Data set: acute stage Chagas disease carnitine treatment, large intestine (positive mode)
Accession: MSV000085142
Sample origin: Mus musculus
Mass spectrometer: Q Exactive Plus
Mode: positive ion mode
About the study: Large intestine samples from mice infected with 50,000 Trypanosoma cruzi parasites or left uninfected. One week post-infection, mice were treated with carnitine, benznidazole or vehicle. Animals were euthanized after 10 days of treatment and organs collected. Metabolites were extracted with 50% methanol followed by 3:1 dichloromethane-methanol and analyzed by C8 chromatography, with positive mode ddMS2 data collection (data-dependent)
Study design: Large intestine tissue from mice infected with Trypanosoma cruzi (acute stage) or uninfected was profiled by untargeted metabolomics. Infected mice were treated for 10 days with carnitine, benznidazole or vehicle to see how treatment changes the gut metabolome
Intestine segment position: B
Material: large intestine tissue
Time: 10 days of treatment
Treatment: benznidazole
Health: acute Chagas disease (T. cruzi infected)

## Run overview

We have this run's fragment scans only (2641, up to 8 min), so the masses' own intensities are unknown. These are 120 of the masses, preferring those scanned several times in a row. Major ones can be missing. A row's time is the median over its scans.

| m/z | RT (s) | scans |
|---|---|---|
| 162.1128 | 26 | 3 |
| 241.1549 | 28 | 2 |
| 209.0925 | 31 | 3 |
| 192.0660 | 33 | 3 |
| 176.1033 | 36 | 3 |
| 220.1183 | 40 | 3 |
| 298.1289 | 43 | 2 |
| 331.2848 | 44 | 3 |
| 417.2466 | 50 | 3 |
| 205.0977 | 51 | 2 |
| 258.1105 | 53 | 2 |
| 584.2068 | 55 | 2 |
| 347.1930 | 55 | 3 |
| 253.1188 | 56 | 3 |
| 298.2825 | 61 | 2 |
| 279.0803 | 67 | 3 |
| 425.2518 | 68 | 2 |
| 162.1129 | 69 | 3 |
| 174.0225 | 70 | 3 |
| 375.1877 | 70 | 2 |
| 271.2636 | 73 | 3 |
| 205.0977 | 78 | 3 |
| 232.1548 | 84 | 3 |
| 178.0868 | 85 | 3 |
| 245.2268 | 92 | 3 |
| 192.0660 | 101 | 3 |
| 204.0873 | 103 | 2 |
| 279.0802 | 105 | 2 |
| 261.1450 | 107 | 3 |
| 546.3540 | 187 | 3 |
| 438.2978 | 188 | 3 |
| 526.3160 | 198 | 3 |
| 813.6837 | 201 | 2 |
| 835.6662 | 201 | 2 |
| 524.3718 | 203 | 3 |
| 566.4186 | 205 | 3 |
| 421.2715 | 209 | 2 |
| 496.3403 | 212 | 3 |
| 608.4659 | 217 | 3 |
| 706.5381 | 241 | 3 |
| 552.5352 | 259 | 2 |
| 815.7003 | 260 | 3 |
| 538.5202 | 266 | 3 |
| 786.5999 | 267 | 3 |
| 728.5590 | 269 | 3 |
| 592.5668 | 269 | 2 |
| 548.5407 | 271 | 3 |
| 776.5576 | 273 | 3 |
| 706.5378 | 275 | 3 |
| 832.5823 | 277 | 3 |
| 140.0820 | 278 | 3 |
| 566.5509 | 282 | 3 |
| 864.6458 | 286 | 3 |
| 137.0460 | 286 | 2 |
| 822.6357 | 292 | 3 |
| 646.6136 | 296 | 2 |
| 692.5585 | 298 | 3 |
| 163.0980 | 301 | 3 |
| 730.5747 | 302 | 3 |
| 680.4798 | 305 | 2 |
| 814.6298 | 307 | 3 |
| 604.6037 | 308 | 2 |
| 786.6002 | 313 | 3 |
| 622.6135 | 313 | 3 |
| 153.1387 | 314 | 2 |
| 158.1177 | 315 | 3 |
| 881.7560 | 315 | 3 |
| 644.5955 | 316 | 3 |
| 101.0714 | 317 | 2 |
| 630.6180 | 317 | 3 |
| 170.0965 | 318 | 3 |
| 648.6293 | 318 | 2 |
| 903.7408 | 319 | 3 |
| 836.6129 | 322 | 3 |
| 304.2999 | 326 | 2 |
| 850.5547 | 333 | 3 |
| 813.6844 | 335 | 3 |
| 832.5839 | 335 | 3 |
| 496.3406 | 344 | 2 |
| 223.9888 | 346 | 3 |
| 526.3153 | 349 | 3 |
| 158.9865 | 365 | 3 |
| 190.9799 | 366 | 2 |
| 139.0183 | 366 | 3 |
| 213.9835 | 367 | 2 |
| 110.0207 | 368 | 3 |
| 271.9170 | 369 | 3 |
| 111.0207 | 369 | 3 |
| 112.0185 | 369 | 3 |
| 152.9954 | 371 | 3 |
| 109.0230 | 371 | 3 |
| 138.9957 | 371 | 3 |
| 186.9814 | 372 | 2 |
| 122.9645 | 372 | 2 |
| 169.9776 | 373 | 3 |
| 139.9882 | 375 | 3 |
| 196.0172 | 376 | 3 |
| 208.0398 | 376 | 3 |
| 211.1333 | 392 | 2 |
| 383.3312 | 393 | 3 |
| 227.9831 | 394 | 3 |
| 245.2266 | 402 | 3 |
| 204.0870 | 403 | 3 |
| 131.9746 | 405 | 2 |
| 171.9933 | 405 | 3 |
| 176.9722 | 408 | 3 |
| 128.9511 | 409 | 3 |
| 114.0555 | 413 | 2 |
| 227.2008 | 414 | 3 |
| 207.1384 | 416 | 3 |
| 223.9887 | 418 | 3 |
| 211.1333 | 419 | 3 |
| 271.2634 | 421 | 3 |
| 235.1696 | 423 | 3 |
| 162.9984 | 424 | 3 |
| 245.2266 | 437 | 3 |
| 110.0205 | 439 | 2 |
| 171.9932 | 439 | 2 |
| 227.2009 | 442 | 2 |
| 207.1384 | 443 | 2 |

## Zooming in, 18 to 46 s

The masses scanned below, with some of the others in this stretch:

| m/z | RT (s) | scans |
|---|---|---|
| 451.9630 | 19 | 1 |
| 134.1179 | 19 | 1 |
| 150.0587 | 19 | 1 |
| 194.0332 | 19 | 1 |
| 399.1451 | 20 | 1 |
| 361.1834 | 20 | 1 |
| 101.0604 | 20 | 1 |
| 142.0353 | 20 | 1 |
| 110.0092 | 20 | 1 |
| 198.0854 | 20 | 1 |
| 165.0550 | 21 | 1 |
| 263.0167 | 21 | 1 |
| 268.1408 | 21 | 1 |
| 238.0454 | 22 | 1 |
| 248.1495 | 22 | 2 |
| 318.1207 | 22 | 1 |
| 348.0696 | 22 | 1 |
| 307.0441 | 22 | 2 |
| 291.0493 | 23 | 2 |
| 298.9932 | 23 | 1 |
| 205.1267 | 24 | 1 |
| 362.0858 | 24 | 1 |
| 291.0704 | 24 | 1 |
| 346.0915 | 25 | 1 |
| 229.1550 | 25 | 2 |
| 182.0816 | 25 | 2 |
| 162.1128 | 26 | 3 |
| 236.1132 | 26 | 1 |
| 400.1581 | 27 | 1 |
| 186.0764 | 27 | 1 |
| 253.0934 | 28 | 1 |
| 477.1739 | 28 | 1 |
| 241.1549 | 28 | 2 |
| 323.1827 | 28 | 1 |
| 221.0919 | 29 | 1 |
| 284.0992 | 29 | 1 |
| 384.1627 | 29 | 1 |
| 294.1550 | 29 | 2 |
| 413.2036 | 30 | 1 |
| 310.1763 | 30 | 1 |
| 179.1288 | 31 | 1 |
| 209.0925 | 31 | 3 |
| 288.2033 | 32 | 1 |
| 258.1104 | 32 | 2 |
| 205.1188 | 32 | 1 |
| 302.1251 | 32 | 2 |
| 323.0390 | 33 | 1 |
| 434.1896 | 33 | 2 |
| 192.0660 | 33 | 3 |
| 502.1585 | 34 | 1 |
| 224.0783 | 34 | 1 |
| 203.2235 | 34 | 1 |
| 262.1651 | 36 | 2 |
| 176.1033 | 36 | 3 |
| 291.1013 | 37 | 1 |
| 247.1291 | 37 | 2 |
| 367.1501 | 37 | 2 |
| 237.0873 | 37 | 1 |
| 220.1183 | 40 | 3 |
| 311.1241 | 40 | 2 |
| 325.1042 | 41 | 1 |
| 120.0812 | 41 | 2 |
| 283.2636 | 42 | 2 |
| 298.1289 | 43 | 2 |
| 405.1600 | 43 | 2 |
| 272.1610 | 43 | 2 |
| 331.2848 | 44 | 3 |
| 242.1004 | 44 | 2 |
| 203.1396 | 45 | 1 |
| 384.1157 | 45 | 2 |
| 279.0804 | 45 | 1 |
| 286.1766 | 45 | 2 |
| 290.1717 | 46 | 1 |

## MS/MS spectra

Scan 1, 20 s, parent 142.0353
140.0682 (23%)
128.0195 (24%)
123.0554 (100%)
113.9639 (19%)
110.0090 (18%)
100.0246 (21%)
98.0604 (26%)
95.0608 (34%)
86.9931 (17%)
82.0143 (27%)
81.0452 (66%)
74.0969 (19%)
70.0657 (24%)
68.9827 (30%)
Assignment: Losses from the precursor: CH4O to 110.0090, C2H2O to 100.0246, C2H4O2 to 82.0143.

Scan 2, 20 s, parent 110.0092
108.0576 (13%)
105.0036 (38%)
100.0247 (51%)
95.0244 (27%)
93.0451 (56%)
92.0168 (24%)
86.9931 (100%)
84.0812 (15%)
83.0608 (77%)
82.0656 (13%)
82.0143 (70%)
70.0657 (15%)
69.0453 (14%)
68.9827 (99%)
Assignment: Probably not a sample metabolite as such: magnesium adduct ion, MgC3H4NO2+. (p = 0.80)

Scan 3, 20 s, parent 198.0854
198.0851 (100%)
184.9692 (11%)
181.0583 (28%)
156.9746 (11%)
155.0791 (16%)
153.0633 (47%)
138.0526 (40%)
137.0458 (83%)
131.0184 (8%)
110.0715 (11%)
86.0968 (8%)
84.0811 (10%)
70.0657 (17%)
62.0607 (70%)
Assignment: Likely Citrulline, NC(=O)NCCCC(N)C(=O)O (C6H13N3O3, [M+Na]+). (p = 0.80). Class: Carboxylic acids and derivatives. This scan alone may not settle the call.
Peaks:
  198.0851 = C6H13N3NaO3+ (precursor)
  181.0583 = C6H10N2NaO3+
  155.0791 = C5H12N2NaO2+
  153.0633 = C5H10N2NaO2+
  138.0526 = C5H9NNaO2+
  110.0715 = C5H8N3+
  86.0968 = C5H12N+
  84.0811 = C5H10N+
  70.0657 = C4H8N+
  62.0607 = C2H8NO+
Possible structures for C6H13N3O3 [M+Na]+ (probability):
  Citrulline, NC(=O)NCCCC(N)C(=O)O (0.80)
  not listed (0.20)

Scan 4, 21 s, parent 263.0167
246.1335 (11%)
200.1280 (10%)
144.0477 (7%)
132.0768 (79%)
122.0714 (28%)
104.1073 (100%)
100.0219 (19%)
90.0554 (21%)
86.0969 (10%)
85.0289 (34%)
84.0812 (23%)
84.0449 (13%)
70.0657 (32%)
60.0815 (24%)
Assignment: Low-mass fragments fit 85.0289 C4H5O2+, 84.0449 C4H6NO+, 60.0815 C3H10N+. Possible markers: 85.0289 (the acylcarnitine marker).

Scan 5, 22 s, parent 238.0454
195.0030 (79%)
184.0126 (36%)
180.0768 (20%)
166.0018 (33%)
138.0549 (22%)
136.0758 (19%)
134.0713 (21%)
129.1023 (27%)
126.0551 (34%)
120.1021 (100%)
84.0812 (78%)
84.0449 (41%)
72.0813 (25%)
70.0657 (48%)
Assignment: Best ion formula, uncertain: C5H14NNaO6P+. This spectrum alone may not be enough to confirm it. (p = 0.79).
Peaks:
  195.0030 = C3H9NaO6P+
  120.1021 = C5H14NO2+
  84.0812 = C5H10N+
  84.0449 = C4H6NO+
  72.0813 = C4H10N+
  70.0657 = C4H8N+
Possible structures for C5H14NO6P [M+Na]+ (probability):
  glycerol-3-phosphoethanolamine, NCCOP(=O)(O)OCC(O)CO (0.44)
  not listed (0.56)

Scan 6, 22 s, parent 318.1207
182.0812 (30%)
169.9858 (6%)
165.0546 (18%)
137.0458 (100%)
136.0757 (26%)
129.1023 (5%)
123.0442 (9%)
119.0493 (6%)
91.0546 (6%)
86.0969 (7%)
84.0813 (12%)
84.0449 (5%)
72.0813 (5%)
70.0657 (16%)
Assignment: Low-mass fragments fit 91.0546 C7H7+, 86.0969 C5H12N+, 84.0813 C5H10N+, 84.0449 C4H6NO+, 70.0657 C4H8N+. Possible markers: 70.0657 (proline immonium).

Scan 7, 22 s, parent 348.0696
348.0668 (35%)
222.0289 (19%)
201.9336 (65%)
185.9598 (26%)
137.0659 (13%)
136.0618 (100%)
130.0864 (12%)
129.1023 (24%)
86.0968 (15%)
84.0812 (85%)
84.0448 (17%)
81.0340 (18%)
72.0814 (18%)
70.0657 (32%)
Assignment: Ion C10H15N5O7P+, likely [M+H]+ of C10H14N5O7P; structure open. This scan alone may not settle the call. (p = 0.80).
Peaks:
  222.0289 = C5H9N3O5P+
  130.0864 = C6H12NO2+
  129.1023 = C6H13N2O+
  86.0968 = C5H12N+
  84.0812 = C5H10N+
  84.0448 = C4H6NO+
  81.0340 = C5H5O+
  72.0814 = C4H10N+
  70.0657 = C4H8N+
Possible structures for C10H14N5O7P [M+H]+ (probability):
  2'-Adenylic acid, Nc1ncnc2c1ncn2C1OC(CO)C(O)C1OP(=O)(O)O (0.21)
  3'-AMP, Nc1ncnc2c1ncn2C1OC(CO)C(OP(=O)(O)O)C1O (0.09)
  not listed (0.70)

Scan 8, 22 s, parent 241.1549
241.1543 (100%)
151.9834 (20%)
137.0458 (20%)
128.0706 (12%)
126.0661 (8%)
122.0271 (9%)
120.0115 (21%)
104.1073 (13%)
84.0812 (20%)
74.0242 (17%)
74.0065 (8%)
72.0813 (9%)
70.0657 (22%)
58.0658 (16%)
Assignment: Best ion formula, uncertain: C12H21N2O3+. This scan alone may not settle the call. (p = 0.78).
Peaks:
  241.1543 = C12H21N2O3+ (precursor)
  128.0706 = C6H10NO2+
  104.1073 = C5H14NO+
  84.0812 = C5H10N+
  74.0242 = C2H4NO2+
  72.0813 = C4H10N+
  70.0657 = C4H8N+
  58.0658 = C3H8N+

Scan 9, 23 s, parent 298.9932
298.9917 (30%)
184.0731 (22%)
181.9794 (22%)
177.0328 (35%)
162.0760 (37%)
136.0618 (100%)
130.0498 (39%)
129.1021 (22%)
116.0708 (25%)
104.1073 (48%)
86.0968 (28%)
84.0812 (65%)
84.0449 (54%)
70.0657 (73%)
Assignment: Low-mass fragments fit 86.0968 C5H12N+, 84.0812 C5H10N+, 84.0449 C4H6NO+, 70.0657 C4H8N+. Possible markers: 84.0812 (lysine or pipecolate immonium), 84.0449 (glutamate or glutamine fragment), 70.0657 (proline immonium).

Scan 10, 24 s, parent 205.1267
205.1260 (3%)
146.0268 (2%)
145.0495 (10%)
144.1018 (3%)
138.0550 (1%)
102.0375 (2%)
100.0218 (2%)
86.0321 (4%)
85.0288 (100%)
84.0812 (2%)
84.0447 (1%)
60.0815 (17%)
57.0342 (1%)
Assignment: The ion is C9H18NO4+. (p = 0.98) Class: Carboxylic acids and derivatives. What was isolated is the M+1 isotope of that ion.

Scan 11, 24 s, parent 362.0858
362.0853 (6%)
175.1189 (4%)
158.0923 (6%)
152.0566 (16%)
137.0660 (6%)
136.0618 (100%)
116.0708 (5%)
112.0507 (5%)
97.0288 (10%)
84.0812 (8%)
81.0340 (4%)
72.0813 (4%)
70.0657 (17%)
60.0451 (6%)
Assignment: Ion C11H17N5O7P+, likely [M+H]+ of C11H16N5O7P; structure open. (p = 0.95).
Peaks:
  362.0853 = C11H17N5O7P+ (precursor)
  158.0923 = C6H12N3O2+
  136.0618 = C5H6N5+
  116.0708 = C5H10NO2+
  112.0507 = C4H6N3O+
  97.0288 = C5H5O2+
  84.0812 = C5H10N+
  72.0813 = C4H10N+
  70.0657 = C4H8N+
  60.0451 = C2H6NO+

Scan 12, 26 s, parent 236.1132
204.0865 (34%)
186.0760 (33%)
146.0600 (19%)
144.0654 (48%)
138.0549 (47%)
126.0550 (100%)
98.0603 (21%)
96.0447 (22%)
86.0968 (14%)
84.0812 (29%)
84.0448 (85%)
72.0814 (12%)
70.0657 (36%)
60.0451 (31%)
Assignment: [M+H]+ of C9H17NO6; a weak lead is Methyl 2-acetamido-2-deoxy-glucopyranoside, COC1OC(CO)C(O)C(O)C1NC(C)=O or something close to it. (p = 0.68). Class: Organooxygen compounds.
Peaks:
  204.0865 = C8H14NO5+
  186.0760 = C8H12NO4+
  146.0600 = C9H8NO+
  144.0654 = C6H10NO3+
  138.0549 = C7H8NO2+
  126.0550 = C6H8NO2+
  98.0603 = C5H8NO+
  96.0447 = C5H6NO+
  86.0968 = C5H12N+
  84.0812 = C5H10N+
  84.0448 = C4H6NO+
  72.0814 = C4H10N+
  70.0657 = C4H8N+
  60.0451 = C2H6NO+
Possible structures for C9H17NO6 [M+H]+ (probability):
  Methyl 2-acetamido-2-deoxy-glucopyranoside, COC1OC(CO)C(O)C(O)C1NC(C)=O (0.20)
  COC1C(O)C(CO)OC(O)C1NC(C)=O (0.03)
  not listed (0.77)

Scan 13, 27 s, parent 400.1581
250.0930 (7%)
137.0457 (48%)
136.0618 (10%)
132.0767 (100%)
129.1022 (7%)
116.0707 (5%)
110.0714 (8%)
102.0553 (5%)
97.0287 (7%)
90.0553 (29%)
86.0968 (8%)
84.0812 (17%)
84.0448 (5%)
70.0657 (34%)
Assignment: Low-mass fragments fit 110.0714 C5H8N3+, 90.0553 C3H8NO2+, 86.0968 C5H12N+, 84.0812 C5H10N+, 84.0448 C4H6NO+, 70.0657 C4H8N+. Possible markers: 84.0812 (lysine or pipecolate immonium), 70.0657 (proline immonium).

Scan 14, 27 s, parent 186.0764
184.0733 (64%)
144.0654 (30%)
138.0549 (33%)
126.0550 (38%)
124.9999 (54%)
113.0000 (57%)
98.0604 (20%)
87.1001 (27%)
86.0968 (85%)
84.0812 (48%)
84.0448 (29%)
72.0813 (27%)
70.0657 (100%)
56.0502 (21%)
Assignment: Losses from the precursor: C2H2O to 144.0654, C2H4O2 to 126.0550. Low-mass fragments fit 144.0654 C6H10NO3+, 98.0604 C5H8NO+, 84.0812 C5H10N+, 84.0448 C4H6NO+, 72.0813 C4H10N+, 70.0657 C4H8N+, 56.0502 C3H6N+. Possible markers: 84.0812 (lysine or pipecolate immonium), 84.0448 (glutamate or glutamine fragment), 70.0657 (proline immonium).

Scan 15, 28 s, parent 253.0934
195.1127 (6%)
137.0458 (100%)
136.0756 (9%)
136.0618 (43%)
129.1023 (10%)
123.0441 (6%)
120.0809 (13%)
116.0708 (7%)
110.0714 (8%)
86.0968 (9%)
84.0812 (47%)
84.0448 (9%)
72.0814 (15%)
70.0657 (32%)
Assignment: [M+H]+ of C10H12N4O4; a weak lead is Deoxyinosine, O=c1[nH]cnc2c1ncn2C1CC(O)C(CO)O1 or something close to it. (p = 0.65).
Peaks:
  137.0458 = C5H5N4O+
  136.0756 = C8H10NO+
  123.0441 = C7H7O2+
  120.0809 = C8H10N+
  116.0708 = C5H10NO2+
  110.0714 = C5H8N3+
  84.0812 = C5H10N+
  84.0448 = C4H6NO+
  72.0814 = C4H10N+
  70.0657 = C4H8N+
Possible structures for C10H12N4O4 [M+H]+ (probability):
  Deoxyinosine, O=c1[nH]cnc2c1ncn2C1CC(O)C(CO)O1 (0.13)
  not listed (0.87)

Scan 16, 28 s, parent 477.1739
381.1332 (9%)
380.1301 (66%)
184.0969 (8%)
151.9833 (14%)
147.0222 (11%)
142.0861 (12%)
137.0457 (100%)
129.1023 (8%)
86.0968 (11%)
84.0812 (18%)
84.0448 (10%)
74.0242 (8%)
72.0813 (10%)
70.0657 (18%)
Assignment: Low-mass fragments fit 86.0968 C5H12N+, 84.0812 C5H10N+, 84.0448 C4H6NO+, 74.0242 C2H4NO2+, 72.0813 C4H10N+, 70.0657 C4H8N+. Possible markers: 84.0812 (lysine or pipecolate immonium), 70.0657 (proline immonium).

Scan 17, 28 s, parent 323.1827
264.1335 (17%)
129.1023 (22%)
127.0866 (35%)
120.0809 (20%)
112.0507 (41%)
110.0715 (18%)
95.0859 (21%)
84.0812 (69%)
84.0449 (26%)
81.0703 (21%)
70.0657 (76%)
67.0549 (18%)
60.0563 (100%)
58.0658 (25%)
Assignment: Low-mass fragments fit 120.0809 C8H10N+, 112.0507 C4H6N3O+, 110.0715 C5H8N3+, 95.0859 C7H11+, 84.0812 C5H10N+, 84.0449 C4H6NO+, 81.0703 C6H9+, 70.0657 C4H8N+, 67.0549 C5H7+, 58.0658 C3H8N+. Possible markers: 120.0809 (phenylalanine immonium), 110.0715 (histidine immonium), 84.0812 (lysine or pipecolate immonium). Tentative formulas, best first: C14H23N6O3+ 0.18.

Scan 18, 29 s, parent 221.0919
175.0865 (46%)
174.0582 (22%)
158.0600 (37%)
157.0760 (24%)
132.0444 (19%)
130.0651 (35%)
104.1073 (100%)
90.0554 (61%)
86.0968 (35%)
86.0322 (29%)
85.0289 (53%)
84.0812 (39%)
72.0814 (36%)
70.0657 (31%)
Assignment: Best ion formula, uncertain: C11H13N2O3+. (p = 0.79).
Peaks:
  175.0865 = C10H11N2O+
  158.0600 = C10H8NO+
  157.0760 = C10H9N2+
  132.0444 = C8H6NO+
  130.0651 = C9H8N+
  90.0554 = C3H8NO2+
  85.0289 = C4H5O2+
  84.0812 = C5H10N+
  70.0657 = C4H8N+

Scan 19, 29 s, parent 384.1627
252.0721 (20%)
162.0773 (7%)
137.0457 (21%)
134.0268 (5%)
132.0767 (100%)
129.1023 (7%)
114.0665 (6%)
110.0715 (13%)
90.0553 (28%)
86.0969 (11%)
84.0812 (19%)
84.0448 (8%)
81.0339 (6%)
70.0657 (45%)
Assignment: Low-mass fragments fit 110.0715 C5H8N3+, 90.0553 C3H8NO2+, 86.0969 C5H12N+, 84.0812 C5H10N+, 84.0448 C4H6NO+, 81.0339 C5H5O+, 70.0657 C4H8N+. Possible markers: 84.0812 (lysine or pipecolate immonium), 70.0657 (proline immonium).

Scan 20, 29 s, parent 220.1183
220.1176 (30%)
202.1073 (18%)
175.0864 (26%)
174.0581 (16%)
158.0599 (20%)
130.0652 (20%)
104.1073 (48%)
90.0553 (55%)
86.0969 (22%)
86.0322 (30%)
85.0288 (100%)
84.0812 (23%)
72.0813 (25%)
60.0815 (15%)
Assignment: Tentatively pantothenic acid, CC(C)(CO)C(O)C(=O)NCCC(=O)O (C9H17NO5, [M+H]+). (p = 0.63).
Peaks:
  220.1176 = C9H18NO5+ (precursor)
  202.1073 = C9H16NO4+
  130.0652 = C9H8N+
  104.1073 = C5H14NO+
  90.0553 = C3H8NO2+
  86.0969 = C5H12N+
  85.0288 = C4H5O2+
  84.0812 = C5H10N+
  72.0813 = C4H10N+
  60.0815 = C3H10N+
Possible structures for C9H17NO5 [M+H]+ (probability):
  pantothenic acid, CC(C)(CO)C(O)C(=O)NCCC(=O)O (0.63)
  CC(C)(CO)C(O)C(=O)OCCC(N)=O (0.08)
  3-[(2,4-dihydroxy-4-methylpentanoyl)amino]propanoic acid, CC(C)(O)CC(O)C(=O)NCCC(=O)O (0.06)
  3-[(3,5-dihydroxy-3-methylpentanoyl)amino]propanoic acid, CC(O)(CCO)CC(=O)NCCC(=O)O (0.03)
  not listed (0.20)

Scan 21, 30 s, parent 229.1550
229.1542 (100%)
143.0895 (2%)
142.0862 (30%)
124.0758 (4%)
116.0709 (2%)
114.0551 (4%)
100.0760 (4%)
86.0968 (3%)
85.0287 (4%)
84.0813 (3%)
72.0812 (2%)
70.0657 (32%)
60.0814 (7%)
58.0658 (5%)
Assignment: Tentatively Tmap, CC(C(=O)N1CCCC1C(=O)[O-])[N+](C)(C)C (C11H21N2O3, [M]+). (p = 0.69). Class: Carboxylic acids and derivatives.
Peaks:
  229.1542 = C11H21N2O3+ (precursor)
  142.0862 = C7H12NO2+
  124.0758 = C7H10NO+
  116.0709 = C5H10NO2+
  114.0551 = C5H8NO2+
  100.0760 = C5H10NO+
  86.0968 = C5H12N+
  85.0287 = C4H5O2+
  84.0813 = C5H10N+
  72.0812 = C4H10N+
  70.0657 = C4H8N+
  60.0814 = C3H10N+
  58.0658 = C3H8N+
Possible structures for C11H20N2O3 [M]+ (probability):
  Tmap, CC(C(=O)N1CCCC1C(=O)[O-])[N+](C)(C)C (0.69)
  not listed (0.31)

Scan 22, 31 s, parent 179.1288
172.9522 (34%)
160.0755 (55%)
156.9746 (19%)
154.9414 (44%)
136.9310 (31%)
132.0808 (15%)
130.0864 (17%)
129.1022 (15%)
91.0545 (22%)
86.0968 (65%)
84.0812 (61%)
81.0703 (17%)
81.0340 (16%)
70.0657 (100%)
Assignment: Best ion formula, uncertain: C9H15N4+. This spectrum alone may not be enough to confirm it. (p = 0.52).
Peaks:
  91.0545 = C7H7+
  86.0968 = C5H12N+
  84.0812 = C5H10N+
  81.0703 = C6H9+
  70.0657 = C4H8N+

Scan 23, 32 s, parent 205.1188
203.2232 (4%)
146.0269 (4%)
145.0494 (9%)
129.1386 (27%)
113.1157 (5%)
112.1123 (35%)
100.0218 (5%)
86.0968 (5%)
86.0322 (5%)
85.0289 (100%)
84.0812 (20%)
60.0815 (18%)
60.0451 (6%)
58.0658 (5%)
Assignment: Best ion formula, uncertain: C8H17N2O4+. (p = 0.54).
Peaks:
  145.0494 = C6H9O4+
  112.1123 = C7H14N+
  86.0968 = C5H12N+
  85.0289 = C4H5O2+
  84.0812 = C5H10N+
  60.0815 = C3H10N+
  60.0451 = C2H6NO+
  58.0658 = C3H8N+
Possible structures for C8H17N2O4 [M]+ (probability):
  (2-carbamoyloxy-3-carboxypropyl)-trimethylazanium, C[N+](C)(C)CC(CC(=O)O)OC(N)=O (0.11)
  not listed (0.89)

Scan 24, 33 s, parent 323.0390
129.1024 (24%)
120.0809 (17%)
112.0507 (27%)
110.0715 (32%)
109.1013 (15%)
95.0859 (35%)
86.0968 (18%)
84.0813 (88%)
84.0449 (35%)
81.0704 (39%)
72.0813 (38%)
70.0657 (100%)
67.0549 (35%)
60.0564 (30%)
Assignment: Low-mass fragments fit 120.0809 C8H10N+, 112.0507 C4H6N3O+, 110.0715 C5H8N3+, 109.1013 C8H13+, 95.0859 C7H11+, 86.0968 C5H12N+, 84.0813 C5H10N+, 84.0449 C4H6NO+, 81.0704 C6H9+, 72.0813 C4H10N+, 70.0657 C4H8N+, 67.0549 C5H7+. Possible markers: 120.0809 (phenylalanine immonium), 110.0715 (histidine immonium), 86.0968 (leucine or isoleucine immonium).

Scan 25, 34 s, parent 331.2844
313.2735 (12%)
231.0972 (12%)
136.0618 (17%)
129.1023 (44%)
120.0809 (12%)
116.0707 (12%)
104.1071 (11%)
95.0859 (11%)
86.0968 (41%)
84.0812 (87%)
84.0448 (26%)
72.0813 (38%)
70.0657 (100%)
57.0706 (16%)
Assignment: Losses from the precursor: H2O to 313.2735. Low-mass fragments fit 120.0809 C8H10N+, 116.0707 C5H10NO2+, 104.1071 C5H14NO+, 95.0859 C7H11+, 86.0968 C5H12N+, 84.0812 C5H10N+, 84.0448 C4H6NO+, 72.0813 C4H10N+, 70.0657 C4H8N+, 57.0706 C4H9+. Possible markers: 86.0968 (leucine or isoleucine immonium), 84.0812 (lysine or pipecolate immonium), 84.0448 (glutamate or glutamine fragment).

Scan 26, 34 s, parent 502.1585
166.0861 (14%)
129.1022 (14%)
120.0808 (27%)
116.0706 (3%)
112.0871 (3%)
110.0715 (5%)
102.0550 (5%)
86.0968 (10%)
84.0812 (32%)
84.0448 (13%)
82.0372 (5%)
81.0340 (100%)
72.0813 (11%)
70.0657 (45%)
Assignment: Low-mass fragments fit 120.0808 C8H10N+, 110.0715 C5H8N3+, 102.0550 C4H8NO2+, 86.0968 C5H12N+, 84.0812 C5H10N+, 84.0448 C4H6NO+, 81.0340 C5H5O+, 72.0813 C4H10N+, 70.0657 C4H8N+. Possible markers: 120.0808 (phenylalanine immonium), 84.0812 (lysine or pipecolate immonium), 70.0657 (proline immonium).

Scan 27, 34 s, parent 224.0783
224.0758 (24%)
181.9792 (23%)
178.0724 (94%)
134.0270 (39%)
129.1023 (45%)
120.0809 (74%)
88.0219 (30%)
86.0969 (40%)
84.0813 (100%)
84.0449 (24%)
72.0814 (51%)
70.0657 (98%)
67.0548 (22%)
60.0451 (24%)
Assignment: Best ion formula, uncertain: C8H10N5O3+. (p = 0.68).
Peaks:
  224.0758 = C8H10N5O3+ (precursor)
  178.0724 = C7H8N5O+
  84.0813 = C5H10N+
  84.0449 = C4H6NO+
  70.0657 = C4H8N+
  67.0548 = C5H7+
  60.0451 = C2H6NO+
Possible structures for C8H9N5O3 [M+H]+ (probability):
  2-[(6-oxo-1,7-dihydropurin-2-yl)amino]propanoic acid, CC(Nc1nc2nc[nH]c2c(=O)[nH]1)C(=O)O (0.47)
  not listed (0.53)

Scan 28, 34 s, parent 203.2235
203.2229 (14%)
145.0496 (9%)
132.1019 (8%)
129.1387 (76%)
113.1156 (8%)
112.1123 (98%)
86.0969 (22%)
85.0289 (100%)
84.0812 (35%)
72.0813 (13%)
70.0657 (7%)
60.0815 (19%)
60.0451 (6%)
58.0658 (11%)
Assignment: C10H26N4, seen as [M+H]+; assigned to Spermine, NCCCNCCCCNCCCN. Some main peaks are unassigned, so the spectrum may be mixed.

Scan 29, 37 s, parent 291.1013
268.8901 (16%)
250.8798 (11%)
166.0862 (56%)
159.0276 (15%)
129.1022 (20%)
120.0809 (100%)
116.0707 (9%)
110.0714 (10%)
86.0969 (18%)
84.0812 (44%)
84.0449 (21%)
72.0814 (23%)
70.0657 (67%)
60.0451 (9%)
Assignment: Low-mass fragments fit 120.0809 C8H10N+, 116.0707 C5H10NO2+, 110.0714 C5H8N3+, 86.0969 C5H12N+, 84.0812 C5H10N+, 84.0449 C4H6NO+, 72.0814 C4H10N+, 70.0657 C4H8N+, 60.0451 C2H6NO+. Possible markers: 120.0809 (phenylalanine immonium), 86.0969 (leucine or isoleucine immonium), 84.0812 (lysine or pipecolate immonium). Tentative formulas, best first: C11H19N2O5S+ 0.37.

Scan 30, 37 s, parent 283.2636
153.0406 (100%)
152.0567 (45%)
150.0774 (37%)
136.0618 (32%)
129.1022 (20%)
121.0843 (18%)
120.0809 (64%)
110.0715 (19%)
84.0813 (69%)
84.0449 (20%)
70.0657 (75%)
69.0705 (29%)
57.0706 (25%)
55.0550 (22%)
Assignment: Low-mass fragments fit 70.0657 C4H8N+, 69.0705 C5H9+, 57.0706 C4H9+, 55.0550 C4H7+. Possible markers: 70.0657 (proline immonium).

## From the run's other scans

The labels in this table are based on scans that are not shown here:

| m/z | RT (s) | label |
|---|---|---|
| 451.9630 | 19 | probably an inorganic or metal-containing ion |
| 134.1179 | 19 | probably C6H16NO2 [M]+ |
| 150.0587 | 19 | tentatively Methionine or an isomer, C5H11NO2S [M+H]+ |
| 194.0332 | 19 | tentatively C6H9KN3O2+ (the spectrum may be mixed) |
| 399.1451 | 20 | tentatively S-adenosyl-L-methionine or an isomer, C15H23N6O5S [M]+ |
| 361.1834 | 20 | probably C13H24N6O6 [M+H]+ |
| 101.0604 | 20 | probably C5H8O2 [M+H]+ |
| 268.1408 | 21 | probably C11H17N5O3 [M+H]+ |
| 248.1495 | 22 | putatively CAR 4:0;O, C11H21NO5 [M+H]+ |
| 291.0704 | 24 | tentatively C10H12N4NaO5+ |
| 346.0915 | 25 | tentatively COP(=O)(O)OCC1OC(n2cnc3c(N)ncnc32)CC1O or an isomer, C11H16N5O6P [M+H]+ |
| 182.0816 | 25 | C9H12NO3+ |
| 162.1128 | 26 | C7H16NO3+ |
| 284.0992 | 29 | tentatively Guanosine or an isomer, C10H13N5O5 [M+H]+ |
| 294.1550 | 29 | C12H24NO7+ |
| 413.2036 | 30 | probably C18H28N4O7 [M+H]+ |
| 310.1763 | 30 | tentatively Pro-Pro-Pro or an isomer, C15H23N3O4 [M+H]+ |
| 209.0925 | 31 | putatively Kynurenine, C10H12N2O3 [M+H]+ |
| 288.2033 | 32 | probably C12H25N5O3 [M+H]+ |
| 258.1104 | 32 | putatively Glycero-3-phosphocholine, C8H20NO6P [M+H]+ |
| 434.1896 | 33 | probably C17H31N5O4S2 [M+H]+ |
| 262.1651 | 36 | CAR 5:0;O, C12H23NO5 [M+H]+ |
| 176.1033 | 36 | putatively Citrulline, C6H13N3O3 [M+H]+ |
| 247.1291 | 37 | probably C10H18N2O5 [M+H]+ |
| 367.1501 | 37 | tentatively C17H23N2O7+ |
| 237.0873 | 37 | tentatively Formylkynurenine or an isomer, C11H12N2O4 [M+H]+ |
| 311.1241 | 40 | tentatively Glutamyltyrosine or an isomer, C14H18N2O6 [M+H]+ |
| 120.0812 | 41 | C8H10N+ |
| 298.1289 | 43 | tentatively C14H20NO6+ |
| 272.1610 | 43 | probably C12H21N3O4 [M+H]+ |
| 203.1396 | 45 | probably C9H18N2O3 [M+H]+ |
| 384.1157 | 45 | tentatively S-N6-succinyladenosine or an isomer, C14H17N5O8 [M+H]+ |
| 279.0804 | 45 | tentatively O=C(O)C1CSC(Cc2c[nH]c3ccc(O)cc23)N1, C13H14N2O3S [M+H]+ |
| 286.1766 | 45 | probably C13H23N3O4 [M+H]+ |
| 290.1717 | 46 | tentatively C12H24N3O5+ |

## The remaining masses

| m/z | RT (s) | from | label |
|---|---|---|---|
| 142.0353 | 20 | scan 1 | not assigned |
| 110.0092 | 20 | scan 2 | probably a magnesium adduct ion |
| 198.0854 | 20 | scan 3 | likely Citrulline, C6H13N3O3 [M+Na]+ |
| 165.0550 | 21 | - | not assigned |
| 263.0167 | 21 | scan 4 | not assigned |
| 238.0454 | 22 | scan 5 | tentatively C5H14NNaO6P+ |
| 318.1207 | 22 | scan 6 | not assigned |
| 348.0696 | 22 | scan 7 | probably C10H14N5O7P [M+H]+ |
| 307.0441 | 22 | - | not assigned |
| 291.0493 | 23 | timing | probably [M+K]+ of the molecule that gives 253.0934 (tentatively Deoxyinosine or an isomer) |
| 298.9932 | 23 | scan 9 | not assigned |
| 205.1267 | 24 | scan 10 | perhaps an isotope peak of C9H18NO4+ |
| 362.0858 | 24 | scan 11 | probably C11H16N5O7P [M+H]+ |
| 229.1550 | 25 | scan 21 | tentatively Tmap, C11H21N2O3 [M]+ |
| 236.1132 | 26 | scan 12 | tentatively Methyl 2-acetamido-2-deoxy-glucopyranoside or an isomer, C9H17NO6 [M+H]+ |
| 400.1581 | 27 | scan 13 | not assigned |
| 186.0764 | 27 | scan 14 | not assigned |
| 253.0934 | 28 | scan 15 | tentatively Deoxyinosine or an isomer, C10H12N4O4 [M+H]+ |
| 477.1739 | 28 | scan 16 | not assigned |
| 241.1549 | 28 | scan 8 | tentatively C12H21N2O3+ |
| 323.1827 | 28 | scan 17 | not assigned |
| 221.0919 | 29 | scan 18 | tentatively C11H13N2O3+ |
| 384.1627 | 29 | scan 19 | not assigned |
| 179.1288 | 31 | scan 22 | tentatively C9H15N4+ |
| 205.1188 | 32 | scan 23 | tentatively C8H17N2O4+ |
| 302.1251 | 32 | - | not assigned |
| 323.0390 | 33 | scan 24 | not assigned |
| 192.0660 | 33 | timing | probably [M+H-NH3]+ of the molecule that gives 209.0925 (putatively Kynurenine) |
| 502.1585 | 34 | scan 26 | not assigned |
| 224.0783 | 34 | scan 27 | tentatively C8H10N5O3+ |
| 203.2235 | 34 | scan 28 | likely Spermine, C10H26N4 [M+H]+ (the spectrum may be mixed) |
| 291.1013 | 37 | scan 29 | not assigned |
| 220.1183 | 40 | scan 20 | tentatively pantothenic acid, C9H17NO5 [M+H]+ |
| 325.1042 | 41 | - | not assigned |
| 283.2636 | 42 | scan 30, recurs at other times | not assigned (perhaps background, or a peak's tail) |
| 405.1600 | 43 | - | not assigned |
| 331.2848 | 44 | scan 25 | not assigned |
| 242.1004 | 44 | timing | probably [M+Na]+ of the molecule that gives 220.1183 (tentatively pantothenic acid) |

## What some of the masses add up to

- At 28 s, 2 masses probably come from one molecule, tentatively Deoxyinosine or an isomer (C10H12N4O4): 253.0934 [M+H]+ and 291.0493 [M+K]+.
- At 31 s, 2 masses probably come from one molecule, putatively Kynurenine (C10H12N2O3): 209.0925 [M+H]+ and 192.0660 [M+H-NH3]+.
- At 40 s, 2 masses probably come from one molecule, tentatively pantothenic acid (C9H17NO5): 220.1183 [M+H]+ and 242.1004 [M+Na]+.